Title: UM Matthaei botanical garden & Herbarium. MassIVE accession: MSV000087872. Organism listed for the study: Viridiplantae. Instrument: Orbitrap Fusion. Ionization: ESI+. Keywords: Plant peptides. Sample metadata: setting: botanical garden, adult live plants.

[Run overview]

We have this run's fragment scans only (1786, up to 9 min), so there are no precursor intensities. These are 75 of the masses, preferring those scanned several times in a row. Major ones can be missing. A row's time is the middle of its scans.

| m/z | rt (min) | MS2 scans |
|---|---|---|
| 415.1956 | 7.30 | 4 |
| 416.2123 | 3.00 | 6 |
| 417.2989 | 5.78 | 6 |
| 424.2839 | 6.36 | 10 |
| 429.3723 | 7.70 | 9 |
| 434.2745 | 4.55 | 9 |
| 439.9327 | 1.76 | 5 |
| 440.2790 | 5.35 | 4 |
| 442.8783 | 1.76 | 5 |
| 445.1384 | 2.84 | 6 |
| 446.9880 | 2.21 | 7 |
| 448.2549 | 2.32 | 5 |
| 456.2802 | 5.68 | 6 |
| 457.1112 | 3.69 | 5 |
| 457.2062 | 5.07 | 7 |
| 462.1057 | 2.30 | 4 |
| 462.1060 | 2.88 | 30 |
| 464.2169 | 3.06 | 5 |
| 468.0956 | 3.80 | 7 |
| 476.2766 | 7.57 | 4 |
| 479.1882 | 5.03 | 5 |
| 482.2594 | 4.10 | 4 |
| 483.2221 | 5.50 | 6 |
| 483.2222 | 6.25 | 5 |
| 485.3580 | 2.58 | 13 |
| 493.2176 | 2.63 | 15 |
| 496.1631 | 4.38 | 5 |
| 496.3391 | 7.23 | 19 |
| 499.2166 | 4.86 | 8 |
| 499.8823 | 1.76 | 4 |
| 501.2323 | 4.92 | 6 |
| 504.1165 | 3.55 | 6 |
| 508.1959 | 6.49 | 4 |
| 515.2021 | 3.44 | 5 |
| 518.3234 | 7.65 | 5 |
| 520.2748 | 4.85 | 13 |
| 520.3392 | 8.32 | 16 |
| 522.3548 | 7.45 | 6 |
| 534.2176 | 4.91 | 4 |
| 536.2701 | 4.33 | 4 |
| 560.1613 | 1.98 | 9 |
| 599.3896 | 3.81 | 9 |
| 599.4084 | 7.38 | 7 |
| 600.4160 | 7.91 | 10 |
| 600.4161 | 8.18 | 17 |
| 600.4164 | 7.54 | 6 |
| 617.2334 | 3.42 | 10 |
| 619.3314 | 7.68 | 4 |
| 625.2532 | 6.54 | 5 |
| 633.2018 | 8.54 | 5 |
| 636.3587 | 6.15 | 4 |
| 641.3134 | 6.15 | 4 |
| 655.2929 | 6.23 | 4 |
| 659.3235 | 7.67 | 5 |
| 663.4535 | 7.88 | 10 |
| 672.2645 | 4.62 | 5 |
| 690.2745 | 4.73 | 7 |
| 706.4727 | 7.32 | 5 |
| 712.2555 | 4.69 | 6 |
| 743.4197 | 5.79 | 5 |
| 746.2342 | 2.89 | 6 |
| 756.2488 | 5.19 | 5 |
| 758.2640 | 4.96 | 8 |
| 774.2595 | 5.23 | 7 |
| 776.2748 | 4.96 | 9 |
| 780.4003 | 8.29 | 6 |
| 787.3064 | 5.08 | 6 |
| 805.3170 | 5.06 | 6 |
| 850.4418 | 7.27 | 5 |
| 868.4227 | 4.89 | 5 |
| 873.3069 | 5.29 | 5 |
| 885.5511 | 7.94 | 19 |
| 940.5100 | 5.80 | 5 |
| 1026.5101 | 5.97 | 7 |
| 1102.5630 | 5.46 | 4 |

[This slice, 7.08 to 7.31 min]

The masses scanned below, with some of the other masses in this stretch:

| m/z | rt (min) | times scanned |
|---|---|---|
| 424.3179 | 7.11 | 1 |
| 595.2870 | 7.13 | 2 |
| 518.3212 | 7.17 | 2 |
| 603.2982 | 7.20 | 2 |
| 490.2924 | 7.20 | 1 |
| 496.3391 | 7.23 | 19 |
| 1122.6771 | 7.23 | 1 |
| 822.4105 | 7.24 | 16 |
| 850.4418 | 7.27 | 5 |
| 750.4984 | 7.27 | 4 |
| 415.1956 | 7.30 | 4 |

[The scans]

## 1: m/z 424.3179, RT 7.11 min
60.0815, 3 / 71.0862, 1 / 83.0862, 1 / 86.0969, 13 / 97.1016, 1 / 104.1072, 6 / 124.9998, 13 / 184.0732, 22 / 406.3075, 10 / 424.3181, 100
C21H47NO5P+; most likely C21H46NO5P as [M+H]+. No structure assigned. Confidence 0.87. Likely class: Organonitrogen compounds.
Assigned peaks: 60.0815 C3H10N+; 86.0969 C5H12N+; 104.1072 C5H14NO+; 124.9998 C2H6O4P+; 184.0732 C5H15NO4P+; 406.3075 C21H45NO4P+; 424.3181 precursor

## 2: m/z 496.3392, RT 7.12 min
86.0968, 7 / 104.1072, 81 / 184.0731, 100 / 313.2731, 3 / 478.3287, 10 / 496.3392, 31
[M+H]+ of LPC 16:0, C24H50NO7P (rule-based lipid annotation).
Assigned peaks: 86.0968 C5H12N+; 104.1072 C5H14NO+; 184.0731 C5H15NO4P+; 478.3287 C24H49NO6P+; 496.3392 precursor

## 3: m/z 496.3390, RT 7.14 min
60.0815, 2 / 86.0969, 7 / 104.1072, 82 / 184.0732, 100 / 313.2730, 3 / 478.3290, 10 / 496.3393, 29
LPC 16:0, C24H50NO7P, [M+H]+; lysophosphatidylcholine by its class-specific fragments.
Assigned peaks: 86.0969 C5H12N+; 104.1072 C5H14NO+; 184.0732 C5H15NO4P+; 478.3290 C24H49NO6P+; 496.3393 precursor

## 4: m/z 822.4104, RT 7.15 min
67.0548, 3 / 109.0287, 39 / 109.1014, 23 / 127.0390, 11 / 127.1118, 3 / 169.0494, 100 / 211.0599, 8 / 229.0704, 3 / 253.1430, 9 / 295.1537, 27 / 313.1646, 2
C38H64NO18+; most likely C38H60O18 as [M+NH4]+. No structure assigned. Confidence 0.93.
Assigned peaks: 109.0287 C6H5O2+; 109.1014 C8H13+; 127.0390 C6H7O3+; 169.0494 C8H9O4+; 211.0599 C10H11O5+; 253.1430 C14H21O4+; 295.1537 C16H23O5+

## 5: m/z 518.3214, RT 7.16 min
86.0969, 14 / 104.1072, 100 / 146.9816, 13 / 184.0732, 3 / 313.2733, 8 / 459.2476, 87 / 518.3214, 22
Comes out with scan 2, and together they fit one molecule, C24H50NO7P, as [M+H]+ there and [M+Na]+ here. Lipid LPC 16:0 (C24H50NO7P, [M+Na]+), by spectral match. Branching and the place of the chain on the backbone are not determined.
Assigned peaks: 86.0969 C5H12N+; 104.1072 C5H14NO+; 146.9816 C2H5NaO4P+; 313.2733 C19H37O3+; 459.2476 C21H41NaO7P+; 518.3214 precursor

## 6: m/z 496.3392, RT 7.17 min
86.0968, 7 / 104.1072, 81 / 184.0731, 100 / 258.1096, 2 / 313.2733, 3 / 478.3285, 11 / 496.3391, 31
[M+H]+ of LPC 16:0, C24H50NO7P (rule-based lipid annotation).
Assigned peaks: 86.0968 C5H12N+; 104.1072 C5H14NO+; 184.0731 C5H15NO4P+; 478.3285 C24H49NO6P+; 496.3391 precursor

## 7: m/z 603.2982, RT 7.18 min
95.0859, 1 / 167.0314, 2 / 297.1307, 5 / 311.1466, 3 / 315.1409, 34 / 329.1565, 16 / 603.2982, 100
C27H48NaO13+; most likely C27H48O13 as [M+Na]+. No structure assigned. Confidence 0.99.
Assigned peaks: 167.0314 C6H8NaO4+; 297.1307 C13H22NaO6+; 311.1466 C14H24NaO6+; 315.1409 C13H24NaO7+; 329.1565 C14H26NaO7+; 603.2982 precursor

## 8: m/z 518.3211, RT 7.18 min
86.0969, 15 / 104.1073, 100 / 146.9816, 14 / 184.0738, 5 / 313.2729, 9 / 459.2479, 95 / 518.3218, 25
Appears at about the same time as scan 2, and together they fit one molecule, C24H50NO7P, as [M+H]+ there and [M+Na]+ here. Lipid LPC 16:0 (C24H50NO7P, [M+Na]+), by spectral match.
Assigned peaks: 86.0969 C5H12N+; 104.1073 C5H14NO+; 146.9816 C2H5NaO4P+; 313.2729 C19H37O3+; 459.2479 C21H41NaO7P+; 518.3218 precursor

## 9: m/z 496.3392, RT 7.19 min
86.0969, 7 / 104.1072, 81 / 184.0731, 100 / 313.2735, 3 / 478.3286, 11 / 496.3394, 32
LPC 16:0, C24H50NO7P, [M+H]+; lysophosphatidylcholine by its class-specific fragments.
Assigned peaks: 86.0969 C5H12N+; 104.1072 C5H14NO+; 184.0731 C5H15NO4P+; 478.3286 C24H49NO6P+; 496.3394 precursor

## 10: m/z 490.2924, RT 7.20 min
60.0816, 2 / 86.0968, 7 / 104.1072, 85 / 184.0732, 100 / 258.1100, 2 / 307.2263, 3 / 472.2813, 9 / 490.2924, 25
[M+H]+ of LPC 16:3, C24H44NO7P (rule-based lipid annotation).
Assigned peaks: 86.0968 C5H12N+; 104.1072 C5H14NO+; 184.0732 C5H15NO4P+; 472.2813 C24H43NO6P+; 490.2924 precursor

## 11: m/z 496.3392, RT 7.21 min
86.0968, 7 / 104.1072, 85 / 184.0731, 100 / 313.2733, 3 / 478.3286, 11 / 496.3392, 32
[M+H]+ of LPC 16:0, C24H50NO7P (rule-based lipid annotation). The spectrum gives chain length, not branching or attachment site.
Assigned peaks: 86.0968 C5H12N+; 104.1072 C5H14NO+; 184.0731 C5H15NO4P+; 478.3286 C24H49NO6P+; 496.3392 precursor

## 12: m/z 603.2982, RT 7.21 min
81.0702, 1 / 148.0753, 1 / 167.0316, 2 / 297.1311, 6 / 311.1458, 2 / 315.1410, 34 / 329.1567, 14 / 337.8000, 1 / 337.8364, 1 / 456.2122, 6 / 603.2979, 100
C27H48NaO13+; most likely C27H48O13 as [M+Na]+. No structure assigned. Confidence 0.99.
Assigned peaks: 167.0316 C6H8NaO4+; 297.1311 C13H22NaO6+; 311.1458 C14H24NaO6+; 315.1410 C13H24NaO7+; 329.1567 C14H26NaO7+; 603.2979 precursor

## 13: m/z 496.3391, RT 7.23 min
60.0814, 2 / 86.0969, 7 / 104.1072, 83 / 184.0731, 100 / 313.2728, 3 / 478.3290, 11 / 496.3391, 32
Level 3: LPC 16:0 | C24H50NO7P | [M+H]+.
Assigned peaks: 86.0969 C5H12N+; 104.1072 C5H14NO+; 184.0731 C5H15NO4P+; 478.3290 C24H49NO6P+; 496.3391 precursor

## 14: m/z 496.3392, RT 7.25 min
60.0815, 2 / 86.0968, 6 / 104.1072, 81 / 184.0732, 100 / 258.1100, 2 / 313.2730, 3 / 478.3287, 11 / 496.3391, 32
Level 3: LPC 16:0 | C24H50NO7P | [M+H]+.
Assigned peaks: 86.0968 C5H12N+; 104.1072 C5H14NO+; 184.0732 C5H15NO4P+; 478.3287 C24H49NO6P+; 496.3391 precursor

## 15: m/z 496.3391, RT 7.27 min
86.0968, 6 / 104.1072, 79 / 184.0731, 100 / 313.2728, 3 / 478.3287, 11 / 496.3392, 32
[M+H]+ of LPC 16:0, C24H50NO7P (rule-based lipid annotation).
Assigned peaks: 86.0968 C5H12N+; 104.1072 C5H14NO+; 184.0731 C5H15NO4P+; 478.3287 C24H49NO6P+; 496.3392 precursor

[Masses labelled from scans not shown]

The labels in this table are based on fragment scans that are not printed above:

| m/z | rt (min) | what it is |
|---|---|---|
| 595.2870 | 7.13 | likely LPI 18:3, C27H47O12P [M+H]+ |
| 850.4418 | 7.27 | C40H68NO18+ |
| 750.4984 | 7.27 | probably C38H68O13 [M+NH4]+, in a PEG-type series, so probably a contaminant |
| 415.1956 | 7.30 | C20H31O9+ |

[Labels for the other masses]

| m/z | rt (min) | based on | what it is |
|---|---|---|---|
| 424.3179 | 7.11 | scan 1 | probably C21H46NO5P [M+H]+ |
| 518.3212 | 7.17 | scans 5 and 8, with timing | probably [M+Na]+ of the molecule that gives 496.3391 (LPC 16:0) |
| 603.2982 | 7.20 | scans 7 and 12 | probably C27H48O13 [M+Na]+ |
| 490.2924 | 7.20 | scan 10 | LPC 16:3, C24H44NO7P [M+H]+ |
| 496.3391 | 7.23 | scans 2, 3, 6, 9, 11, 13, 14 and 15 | LPC 16:0, C24H50NO7P [M+H]+ |
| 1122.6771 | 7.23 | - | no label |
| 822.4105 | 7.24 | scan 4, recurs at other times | probably C38H60O18 [M+NH4]+ (perhaps background, or a peak's tail) |

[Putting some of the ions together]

- At 7.23 min, 2 masses probably come from one molecule, LPC 16:0 (C24H50NO7P): 496.3391 [M+H]+ and 518.3212 [M+Na]+.